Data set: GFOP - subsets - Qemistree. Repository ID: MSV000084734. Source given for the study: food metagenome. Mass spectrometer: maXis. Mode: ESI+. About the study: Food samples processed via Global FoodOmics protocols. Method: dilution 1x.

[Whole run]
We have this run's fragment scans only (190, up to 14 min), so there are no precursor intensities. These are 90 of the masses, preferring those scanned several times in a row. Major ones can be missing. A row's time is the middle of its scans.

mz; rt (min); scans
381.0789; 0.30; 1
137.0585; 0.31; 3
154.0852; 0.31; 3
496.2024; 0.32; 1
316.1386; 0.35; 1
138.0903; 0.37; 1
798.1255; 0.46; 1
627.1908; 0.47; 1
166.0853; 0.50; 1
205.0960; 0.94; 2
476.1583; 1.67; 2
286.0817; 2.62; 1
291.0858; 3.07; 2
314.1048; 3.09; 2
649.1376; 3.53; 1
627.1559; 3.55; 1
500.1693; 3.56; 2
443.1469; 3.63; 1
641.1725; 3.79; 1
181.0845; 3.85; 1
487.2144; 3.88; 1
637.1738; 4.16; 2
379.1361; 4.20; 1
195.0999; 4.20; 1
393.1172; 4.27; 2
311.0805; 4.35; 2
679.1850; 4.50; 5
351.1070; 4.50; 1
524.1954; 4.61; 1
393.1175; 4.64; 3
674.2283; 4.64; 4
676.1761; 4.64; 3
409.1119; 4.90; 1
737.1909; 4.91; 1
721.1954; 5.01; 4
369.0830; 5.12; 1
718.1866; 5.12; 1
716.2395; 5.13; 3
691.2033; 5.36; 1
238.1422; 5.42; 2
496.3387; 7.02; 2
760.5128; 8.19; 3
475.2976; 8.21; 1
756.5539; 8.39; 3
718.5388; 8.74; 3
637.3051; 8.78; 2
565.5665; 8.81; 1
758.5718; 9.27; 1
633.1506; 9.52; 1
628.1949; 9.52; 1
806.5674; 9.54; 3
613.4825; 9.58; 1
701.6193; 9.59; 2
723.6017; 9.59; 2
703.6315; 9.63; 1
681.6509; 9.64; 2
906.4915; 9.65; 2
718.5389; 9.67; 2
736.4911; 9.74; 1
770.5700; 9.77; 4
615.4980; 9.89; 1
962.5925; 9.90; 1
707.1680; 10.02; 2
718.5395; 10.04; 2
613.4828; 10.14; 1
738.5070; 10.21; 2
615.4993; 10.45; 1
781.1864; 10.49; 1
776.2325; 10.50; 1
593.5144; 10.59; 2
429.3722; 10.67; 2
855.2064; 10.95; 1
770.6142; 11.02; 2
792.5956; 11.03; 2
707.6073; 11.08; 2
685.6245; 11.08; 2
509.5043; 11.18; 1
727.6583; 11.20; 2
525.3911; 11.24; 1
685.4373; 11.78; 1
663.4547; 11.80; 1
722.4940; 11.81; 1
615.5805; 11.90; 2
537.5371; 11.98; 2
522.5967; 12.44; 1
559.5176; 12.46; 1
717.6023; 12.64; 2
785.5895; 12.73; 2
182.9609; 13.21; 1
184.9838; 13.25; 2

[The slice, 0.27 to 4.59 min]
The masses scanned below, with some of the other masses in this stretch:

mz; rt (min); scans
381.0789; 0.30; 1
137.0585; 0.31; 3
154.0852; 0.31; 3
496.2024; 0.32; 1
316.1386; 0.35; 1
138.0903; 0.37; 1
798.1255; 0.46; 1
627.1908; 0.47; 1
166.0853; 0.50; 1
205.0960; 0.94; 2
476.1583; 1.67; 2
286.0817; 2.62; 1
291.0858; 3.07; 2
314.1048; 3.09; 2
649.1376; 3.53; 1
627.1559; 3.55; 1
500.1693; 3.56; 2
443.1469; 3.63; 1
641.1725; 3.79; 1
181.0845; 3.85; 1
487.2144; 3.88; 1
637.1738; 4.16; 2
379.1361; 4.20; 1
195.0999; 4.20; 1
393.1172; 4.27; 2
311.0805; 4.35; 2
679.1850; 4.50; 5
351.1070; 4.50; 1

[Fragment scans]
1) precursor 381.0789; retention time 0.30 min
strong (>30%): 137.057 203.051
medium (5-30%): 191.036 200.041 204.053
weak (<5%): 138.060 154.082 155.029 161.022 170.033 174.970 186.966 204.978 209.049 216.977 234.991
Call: The ion is C15H18NaO10+. This scan alone may not settle the call. Confidence 0.92.
Peaks: 203.051: C6H12NaO6+

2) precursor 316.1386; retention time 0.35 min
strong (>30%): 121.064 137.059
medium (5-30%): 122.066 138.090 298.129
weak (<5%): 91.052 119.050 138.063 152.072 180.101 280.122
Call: Ion formula probably C12H23NNaO7+. Another ion of the same compound would help confirm this. Confidence 0.68.
Peaks: 121.064: C8H9O+; 137.059: C8H9O2+; 138.090: C8H12NO+

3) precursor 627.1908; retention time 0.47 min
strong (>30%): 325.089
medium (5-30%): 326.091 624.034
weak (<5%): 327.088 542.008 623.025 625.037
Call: Candidate ion formulas, none certain: C28H35O16+, score 0.22. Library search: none.

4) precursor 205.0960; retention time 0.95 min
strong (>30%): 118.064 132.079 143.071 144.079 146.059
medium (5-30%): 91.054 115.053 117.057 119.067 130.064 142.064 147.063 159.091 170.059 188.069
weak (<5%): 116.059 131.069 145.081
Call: Level 2: Tryptophan | C11H12N2O2 | [M+H]+ | NC(Cc1c[nH]c2ccccc12)C(=O)O. Compound class: Indoles and derivatives.
Peaks: 91.054: C7H7+; 115.053: C9H7+ loss of C2H6N2O2; 118.064: C8H8N+ (*c1c[nH]c2ccccc12); 130.064: C9H8N+ indolylmethyl (quinolinium); 132.079: C9H10N+ (*Cc1c[nH]c2ccccc12); 142.064: C10H8N+ loss of CH5NO2; 144.079: C10H10N+ loss of CH3NO2; 146.059: C9H8NO+ loss of C2H5NO; 159.091: C10H11N2+ tryptophan immonium; 170.059: C11H8NO+ loss of H2O + NH3; 188.069: C11H10NO2+ loss of NH3

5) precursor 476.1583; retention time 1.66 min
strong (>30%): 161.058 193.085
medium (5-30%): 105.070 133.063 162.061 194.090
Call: Ion formula probably C20H30NO10S+. Confidence 0.69.
Peaks: 105.070: C8H9+; 133.063: C9H9O+; 161.058: C10H9O2+; 193.085: C11H13O3+

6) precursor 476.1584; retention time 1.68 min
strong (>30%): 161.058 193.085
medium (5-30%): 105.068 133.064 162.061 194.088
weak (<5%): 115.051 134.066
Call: Ion formula probably C20H30NO10S+. Confidence 0.69.
Peaks: 105.068: C8H9+; 133.064: C9H9O+; 161.058: C10H9O2+; 193.085: C11H13O3+

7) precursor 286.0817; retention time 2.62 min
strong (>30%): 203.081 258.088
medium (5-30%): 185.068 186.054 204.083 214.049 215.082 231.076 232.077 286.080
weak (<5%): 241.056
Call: Precursor loses CO to 258.088. Candidate ion formulas, none certain: C14H12N3O4+, score 0.63. If right, neutral C14H11N3O4, [M+H]+. Under C14H12N3O4+: fragment formulas: 258.088 C13H12N3O3+, 231.076 C12H11N2O3+, 215.082 C12H11N2O2+, 214.049 C12H8NO3+, 203.081 C11H11N2O2+, 186.054 C11H8NO2+. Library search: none.

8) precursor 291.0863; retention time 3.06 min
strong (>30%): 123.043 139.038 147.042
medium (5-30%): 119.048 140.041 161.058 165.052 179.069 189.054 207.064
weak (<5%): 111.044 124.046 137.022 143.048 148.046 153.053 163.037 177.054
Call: C15H14O6, seen as [M+H]+. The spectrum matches epicatechin, c1(O)cc(O)c2c(c1)OC(c1ccc(O)c(O)c1)C(O)C2 (MSI level 2). Alternative with the same formula: 3`,4,4`,5,7-Pentahydroxyflavan (Oc1cc(O)c2c(c1)OC(c1ccc(O)c(O)c1)CC2O).
Peaks: 111.044: C6H7O2+; 119.048: C8H7O+; 123.043: C7H7O2+; 137.022: C7H5O3+; 139.038: C7H7O3+; 143.048: C10H7O+; 147.042: C9H7O2+; 153.053: C8H9O3+; 161.058: C10H9O2+; 163.037: C9H7O3+; 177.054: C10H9O3+; 179.069: C10H11O3+; 189.054: C11H9O3+; 207.064: C11H11O4+ loss of C4H4O2

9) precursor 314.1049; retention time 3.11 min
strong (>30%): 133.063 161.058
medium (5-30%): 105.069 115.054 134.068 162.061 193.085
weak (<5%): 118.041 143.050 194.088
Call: The ion is C14H20NO5S+. Confidence 0.99.
Peaks: 105.069: C8H9+; 115.054: C9H7+; 133.063: C9H9O+; 161.058: C10H9O2+; 193.085: C11H13O3+

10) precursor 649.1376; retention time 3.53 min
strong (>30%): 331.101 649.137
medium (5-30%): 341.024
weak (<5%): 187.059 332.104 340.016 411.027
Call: [M+Na]+ of C27H30O17; probably myricetin-3-rutinoside, CC1OC(OCC2OC(Oc3c(-c4cc(O)c(O)c(O)c4)oc4cc(O)cc(O)c4c3=O)C(O)C(O)C2O)C(O)C(O)C1O or a near isomer. Confidence 0.85.
Candidates for C27H30O17 [M+Na]+, with the chance of each: myricetin-3-rutinoside, CC1OC(OCC2OC(Oc3c(-c4cc(O)c(O)c(O)c4)oc4cc(O)cc(O)c4c3=O)C(O)C(O)C2O)C(O)C(O)C1O, p=16%; other, p=84%
Peaks: 187.059: C8H11O5+; 411.027: C18H12NaO10+; 649.137: precursor

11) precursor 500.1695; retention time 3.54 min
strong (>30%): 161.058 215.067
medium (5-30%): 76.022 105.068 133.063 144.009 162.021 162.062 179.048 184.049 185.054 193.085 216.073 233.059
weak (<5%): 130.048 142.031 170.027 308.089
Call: C21H30N3O9S+; most likely C21H29N3O9S as [M+H]+. No structure assigned. Confidence 0.96. Class: Carboxylic acids and derivatives.
Candidates for C21H29N3O9S [M+H]+, with the chance of each: S-sinapylglutathione, COc1cc(C=CCSCC(NC(=O)CCC(N)C(=O)O)C(=O)NCC(=O)O)cc(OC)c1O, p=43%; sinapyl-glutathione, COc1cc(C=CCNC(CCC(=O)NC(CS)C(=O)NCC(=O)O)C(=O)O)cc(OC)c1O, p=6%; other, p=51%
Peaks: 76.022: C2H6NS+; 105.068: C8H9+; 130.048: C5H8NO3+; 133.063: C9H9O+; 161.058: C10H9O2+; 162.021: C5H8NO3S+; 184.049: C10H6N3O+; 185.054: C7H9N2O4+; 193.085: C11H13O3+

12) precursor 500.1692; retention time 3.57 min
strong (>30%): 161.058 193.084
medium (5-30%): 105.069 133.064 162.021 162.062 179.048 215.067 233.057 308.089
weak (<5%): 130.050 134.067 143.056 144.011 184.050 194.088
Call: Tentatively S-sinapylglutathione, COc1cc(C=CCSCC(NC(=O)CCC(N)C(=O)O)C(=O)NCC(=O)O)cc(OC)c1O or a related isomer (C21H29N3O9S, [M+H]+). Confidence 0.50. Class: Carboxylic acids and derivatives.
Candidates for C21H29N3O9S [M+H]+, with the chance of each: S-sinapylglutathione, COc1cc(C=CCSCC(NC(=O)CCC(N)C(=O)O)C(=O)NCC(=O)O)cc(OC)c1O, p=43%; sinapyl-glutathione, COc1cc(C=CCNC(CCC(=O)NC(CS)C(=O)NCC(=O)O)C(=O)O)cc(OC)c1O, p=6%; other, p=51%
Peaks: 105.069: C8H9+; 133.064: C9H9O+; 161.058: C10H9O2+; 162.021: C5H8NO3S+; 193.084: C11H13O3+

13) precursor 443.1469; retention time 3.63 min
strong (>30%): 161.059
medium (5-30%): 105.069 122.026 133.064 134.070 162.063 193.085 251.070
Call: C19H27N2O8S+; most likely C19H26N2O8S as [M+H]+. No structure assigned. Confidence 0.88. Class: Carboxylic acids and derivatives.
Candidates for C19H26N2O8S [M+H]+, with the chance of each: N-gamma-glutamyl-S-sinapyl-cysteine, COc1cc(C=CCSCC(NC(=O)CCC(N)C(=O)O)C(=O)O)cc(OC)c1O, p=27%; other, p=73%
Peaks: 105.069: C8H9+; 122.026: C3H8NO2S+; 133.064: C9H9O+; 161.059: C10H9O2+; 193.085: C11H13O3+

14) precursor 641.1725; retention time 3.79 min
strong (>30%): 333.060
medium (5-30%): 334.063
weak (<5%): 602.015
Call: Ion formula probably C28H33O17+. This scan alone may not settle the call. Confidence 0.84.
Peaks: 333.060: C16H13O8+

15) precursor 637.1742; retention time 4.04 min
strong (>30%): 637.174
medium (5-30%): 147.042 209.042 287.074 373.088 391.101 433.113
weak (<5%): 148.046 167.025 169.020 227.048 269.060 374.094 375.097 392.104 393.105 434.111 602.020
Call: Ion formula probably C27H34NaO16+. Confidence 0.69.
Candidates for C27H34O16 [M+Na]+, with the chance of each: CC(=O)OCC1OC(OC2(COC(C)=O)OC(CO)C(O)C2OC(=O)C=Cc2ccc(O)cc2)C(O)C(O)C1OC(C)=O, p=8%; CC(=O)OCC1OC(OC2(CO)OC(CO)C(OC(C)=O)C2OC(=O)C=Cc2ccc(O)cc2)C(O)C(OC(C)=O)C1O, p=6%; CC(=O)OCC1OC(OC2(COC(C)=O)OC(CO)C(O)C2OC(=O)C=Cc2ccc(O)cc2)C(O)C(OC(C)=O)C1O, p=5%; CC(=O)OC1C(OC2(CO)OC(CO)C(OC(C)=O)C2OC(=O)C=Cc2ccc(O)cc2)OC(CO)C(O)C1OC(C)=O, p=4%; CC(=O)OCC1OC(OC2(COC(C)=O)OC(CO)C(OC(C)=O)C2OC(=O)C=Cc2ccc(O)cc2)C(O)C(O)C1O, p=3%; other, p=74%

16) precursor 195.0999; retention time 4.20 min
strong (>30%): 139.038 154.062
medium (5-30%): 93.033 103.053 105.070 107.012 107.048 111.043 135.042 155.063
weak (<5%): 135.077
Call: The ion is C11H15O3+. Confidence 1.00. Class: Phenols.
Peaks: 93.033: C6H5O+; 103.053: C8H7+ loss of C3H8O3; 105.070: C8H9+ loss of C3H6O3; 107.048: C7H7O+ loss of C4H8O2; 111.043: C6H7O2+ loss of C5H8O; 135.042: C8H7O2+ loss of C3H8O; 139.038: C7H7O3+ loss of C4H8

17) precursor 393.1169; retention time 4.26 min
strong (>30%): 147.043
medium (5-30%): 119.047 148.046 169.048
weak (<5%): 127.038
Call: Ion formula probably C19H21O9+. Confidence 0.83.
Peaks: 119.047: C8H7O+; 147.043: C9H7O2+; 169.048: C8H9O4+

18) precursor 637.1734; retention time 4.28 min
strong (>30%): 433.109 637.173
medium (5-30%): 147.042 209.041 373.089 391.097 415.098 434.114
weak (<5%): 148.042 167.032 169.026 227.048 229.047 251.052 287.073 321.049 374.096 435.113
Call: Ion formula probably C27H34NaO16+. Confidence 0.69.
Candidates for C27H34O16 [M+Na]+, with the chance of each: CC(=O)OCC1OC(OC2(COC(C)=O)OC(CO)C(O)C2OC(=O)C=Cc2ccc(O)cc2)C(O)C(O)C1OC(C)=O, p=8%; CC(=O)OCC1OC(OC2(CO)OC(CO)C(OC(C)=O)C2OC(=O)C=Cc2ccc(O)cc2)C(O)C(OC(C)=O)C1O, p=6%; CC(=O)OCC1OC(OC2(COC(C)=O)OC(CO)C(O)C2OC(=O)C=Cc2ccc(O)cc2)C(O)C(OC(C)=O)C1O, p=5%; CC(=O)OC1C(OC2(CO)OC(CO)C(OC(C)=O)C2OC(=O)C=Cc2ccc(O)cc2)OC(CO)C(O)C1OC(C)=O, p=4%; CC(=O)OCC1OC(OC2(COC(C)=O)OC(CO)C(OC(C)=O)C2OC(=O)C=Cc2ccc(O)cc2)C(O)C(O)C1O, p=3%; other, p=74%
Peaks: 147.042: C9H7O2+; 637.173: precursor

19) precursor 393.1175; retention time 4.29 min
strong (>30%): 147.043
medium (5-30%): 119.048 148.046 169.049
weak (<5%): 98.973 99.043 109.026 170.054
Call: Ion formula probably C19H21O9+. Confidence 0.83.
Peaks: 119.048: C8H7O+; 147.043: C9H7O2+; 169.049: C8H9O4+

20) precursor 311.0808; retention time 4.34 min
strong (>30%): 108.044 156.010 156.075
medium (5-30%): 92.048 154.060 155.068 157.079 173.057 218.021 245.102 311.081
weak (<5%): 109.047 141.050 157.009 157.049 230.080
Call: Likely Sulfadimethoxine, COc1cc(NS(=O)(=O)c2ccc(N)cc2)nc(OC)n1 (C12H14N4O4S, [M+H]+). Confidence 0.79. Class: Benzene and substituted derivatives.
Candidates for C12H14N4O4S [M+H]+, with the chance of each: Sulfadimethoxine, COc1cc(NS(=O)(=O)c2ccc(N)cc2)nc(OC)n1, p=79%; sulphamoprine, COc1cc(OC)nc(NS(=O)(=O)c2ccc(N)cc2)n1, p=9%; Sulfadoxine, COc1ncnc(NS(=O)(=O)c2ccc(N)cc2)c1OC, p=5%; other, p=7%
Peaks: 92.048: C6H6N+ (*c1ccc(N)cc1); 108.044: C6H6NO+; 154.060: C6H8N3O2+ (*Nc1cc(OC)nc(OC)n1); 156.010: C6H6NO2S+ (*S(=O)(=O)c1ccc(N)cc1); 156.075: C6H10N3O2+ (*Nc1cc(OC)nc(OC)n1); 218.021: C6H8N3O4S+ (*S(=O)(=O)Nc1cc(OC)nc(OC)n1); 245.102: C12H13N4O2+ loss of H2O2S; 311.081: precursor

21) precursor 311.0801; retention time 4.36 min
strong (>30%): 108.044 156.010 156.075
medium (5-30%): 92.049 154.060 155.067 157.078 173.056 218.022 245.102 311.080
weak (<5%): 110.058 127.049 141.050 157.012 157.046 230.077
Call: Likely Sulfadimethoxine, COc1cc(NS(=O)(=O)c2ccc(N)cc2)nc(OC)n1 (C12H14N4O4S, [M+H]+). Confidence 0.79. Class: Benzene and substituted derivatives.
Candidates for C12H14N4O4S [M+H]+, with the chance of each: Sulfadimethoxine, COc1cc(NS(=O)(=O)c2ccc(N)cc2)nc(OC)n1, p=79%; sulphamoprine, COc1cc(OC)nc(NS(=O)(=O)c2ccc(N)cc2)n1, p=9%; Sulfadoxine, COc1ncnc(NS(=O)(=O)c2ccc(N)cc2)c1OC, p=5%; other, p=7%
Peaks: 92.049: C6H6N+ (*c1ccc(N)cc1); 108.044: C6H6NO+; 154.060: C6H8N3O2+ (*Nc1cc(OC)nc(OC)n1); 156.010: C6H6NO2S+ (*S(=O)(=O)c1ccc(N)cc1); 156.075: C6H10N3O2+ (*Nc1cc(OC)nc(OC)n1); 173.056: C6H9N2O4+; 218.022: C6H8N3O4S+ (*S(=O)(=O)Nc1cc(OC)nc(OC)n1); 245.102: C12H13N4O2+ loss of H2O2S; 311.080: precursor

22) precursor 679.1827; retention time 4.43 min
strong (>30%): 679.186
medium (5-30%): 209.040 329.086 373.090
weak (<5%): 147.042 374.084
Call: Ion formula probably C29H36NaO17+. Confidence 0.70. Class: Carboxylic acids and derivatives.
Candidates for C29H36O17 [M+Na]+, with the chance of each: CC(=O)OCC1OC(CO)(OC2OC(COC(C)=O)C(OC(C)=O)C(OC(C)=O)C2O)C(OC(=O)C=Cc2ccc(O)cc2)C1O, p=22%; CC(=O)OCC1OC(OC2(COC(C)=O)OC(COC(=O)C=Cc3ccc(O)cc3)C(O)C2O)C(O)C(OC(C)=O)C1OC(C)=O, p=8%; CC(=O)OCC1OC(OC2(COC(C)=O)OC(CO)C(O)C2OC(=O)C=Cc2ccc(O)cc2)C(OC(C)=O)C(OC(C)=O)C1O, p=8%; CC(=O)OCC1OC(OC2(COC(C)=O)OC(CO)C(O)C2OC(=O)C=Cc2ccc(O)cc2)C(O)C(OC(C)=O)C1OC(C)=O, p=4%; CC(=O)OCC1OC(OC2(CO)OC(COC(=O)C=Cc3ccc(O)cc3)C(OC(C)=O)C2O)C(O)C(OC(C)=O)C1OC(C)=O, p=4%; other, p=54%
Peaks: 209.040: C8H10NaO5+; 329.086: C14H17O9+; 679.186: precursor

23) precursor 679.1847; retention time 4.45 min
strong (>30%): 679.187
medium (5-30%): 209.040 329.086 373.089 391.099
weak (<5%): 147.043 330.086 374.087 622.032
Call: C29H36NaO17+; most likely C29H36O17 as [M+Na]+. No structure assigned. Confidence 0.85. Class: Carboxylic acids and derivatives. This scan alone may not settle the call.
Candidates for C29H36O17 [M+Na]+, with the chance of each: CC(=O)OCC1OC(OC2(COC(C)=O)OC(CO)C(OC(C)=O)C2OC(=O)C=Cc2ccc(O)cc2)C(O)C(OC(C)=O)C1O (in silico), p=4%; CC(=O)OCC1OC(OC2(COC(C)=O)OC(CO)C(O)C2OC(=O)C=Cc2ccc(O)cc2)C(O)C(OC(C)=O)C1OC(C)=O, p=4%; CC(=O)OCC1OC(OC2(COC(C)=O)OC(COC(=O)C=Cc3ccc(O)cc3)C(O)C2O)C(O)C(OC(C)=O)C1OC(C)=O, p=4%; other, p=88%
Peaks: 147.043: C9H7O2+; 209.040: C8H10NaO5+; 329.086: C14H17O9+; 679.187: precursor

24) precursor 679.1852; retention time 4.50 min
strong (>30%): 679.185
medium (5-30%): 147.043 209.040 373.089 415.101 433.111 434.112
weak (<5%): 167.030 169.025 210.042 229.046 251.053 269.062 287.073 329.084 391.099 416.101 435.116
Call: C29H36NaO17+; most likely C29H36O17 as [M+Na]+. No structure assigned. Confidence 0.94. Class: Carboxylic acids and derivatives.
Candidates for C29H36O17 [M+Na]+, with the chance of each: CC(=O)OCC1OC(OC2(COC(C)=O)OC(CO)C(OC(C)=O)C2OC(=O)C=Cc2ccc(O)cc2)C(O)C(OC(C)=O)C1O (in silico), p=5%; CC(=O)OCC1OC(OC2(COC(C)=O)OC(CO)C(O)C2OC(=O)C=Cc2ccc(O)cc2)C(O)C(OC(C)=O)C1OC(C)=O, p=5%; CC(=O)OCC1OC(OC2(COC(C)=O)OC(COC(=O)C=Cc3ccc(O)cc3)C(O)C2O)C(O)C(OC(C)=O)C1OC(C)=O, p=5%; other, p=85%
Peaks: 147.043: C9H7O2+; 167.030: C6H8NaO4+; 169.025: C9H6NaO2+; 209.040: C8H10NaO5+; 679.185: precursor

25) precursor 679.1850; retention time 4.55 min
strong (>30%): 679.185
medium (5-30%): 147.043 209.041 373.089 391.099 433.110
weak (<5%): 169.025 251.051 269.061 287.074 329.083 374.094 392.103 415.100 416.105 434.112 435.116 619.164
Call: C29H36NaO17+; most likely C29H36O17 as [M+Na]+. No structure assigned. Confidence 0.94. Class: Carboxylic acids and derivatives.
Candidates for C29H36O17 [M+Na]+, with the chance of each: CC(=O)OCC1OC(OC2(COC(C)=O)OC(CO)C(OC(C)=O)C2OC(=O)C=Cc2ccc(O)cc2)C(O)C(OC(C)=O)C1O (in silico), p=5%; CC(=O)OCC1OC(OC2(COC(C)=O)OC(CO)C(O)C2OC(=O)C=Cc2ccc(O)cc2)C(O)C(OC(C)=O)C1OC(C)=O, p=5%; CC(=O)OCC1OC(OC2(COC(C)=O)OC(COC(=O)C=Cc3ccc(O)cc3)C(O)C2O)C(O)C(OC(C)=O)C1OC(C)=O, p=5%; other, p=85%
Peaks: 147.043: C9H7O2+; 169.025: C9H6NaO2+; 679.185: precursor

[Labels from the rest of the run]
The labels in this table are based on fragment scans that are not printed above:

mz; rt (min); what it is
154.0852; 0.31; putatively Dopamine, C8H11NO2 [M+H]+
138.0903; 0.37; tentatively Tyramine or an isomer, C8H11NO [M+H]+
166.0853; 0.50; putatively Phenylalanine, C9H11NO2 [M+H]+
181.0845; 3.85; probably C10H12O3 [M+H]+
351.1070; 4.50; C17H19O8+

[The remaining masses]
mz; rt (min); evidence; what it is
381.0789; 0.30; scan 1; probably C15H18NaO10+
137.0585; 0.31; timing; probably [M+H-NH3]+ of the molecule that gives 154.0852 (putatively Dopamine)
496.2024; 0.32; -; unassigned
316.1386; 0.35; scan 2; tentatively C12H23NNaO7+
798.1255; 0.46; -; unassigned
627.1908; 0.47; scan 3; unassigned
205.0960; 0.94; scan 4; putatively Tryptophan, C11H12N2O2 [M+H]+
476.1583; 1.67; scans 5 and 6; tentatively C20H30NO10S+
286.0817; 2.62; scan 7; unassigned
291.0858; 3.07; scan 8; putatively epicatechin or an isomer, C15H14O6 [M+H]+
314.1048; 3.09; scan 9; C14H20NO5S+
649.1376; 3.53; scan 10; likely myricetin-3-rutinoside or an isomer, C27H30O17 [M+Na]+
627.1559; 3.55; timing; probably [M+H]+ of the molecule that gives 649.1376 (likely myricetin-3-rutinoside or an isomer)
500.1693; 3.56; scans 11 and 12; tentatively S-sinapylglutathione or an isomer, C21H29N3O9S [M+H]+
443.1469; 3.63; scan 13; probably C19H26N2O8S [M+H]+
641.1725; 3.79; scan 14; tentatively C28H33O17+
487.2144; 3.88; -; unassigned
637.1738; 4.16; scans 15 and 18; tentatively C27H34NaO16+
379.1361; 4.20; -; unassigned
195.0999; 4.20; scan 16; C11H15O3+
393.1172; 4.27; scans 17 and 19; tentatively C19H21O9+
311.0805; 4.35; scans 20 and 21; likely Sulfadimethoxine, C12H14N4O4S [M+H]+, often an added standard
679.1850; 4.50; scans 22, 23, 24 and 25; probably C29H36O17 [M+Na]+

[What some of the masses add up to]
- At 0.31 min, 2 masses probably come from one molecule, putatively Dopamine (C8H11NO2): 154.0852 [M+H]+ and 137.0585 [M+H-NH3]+.
- At 3.53 min, 2 masses probably come from one molecule, likely myricetin-3-rutinoside or an isomer (C27H30O17): 649.1376 [M+Na]+ and 627.1559 [M+H]+.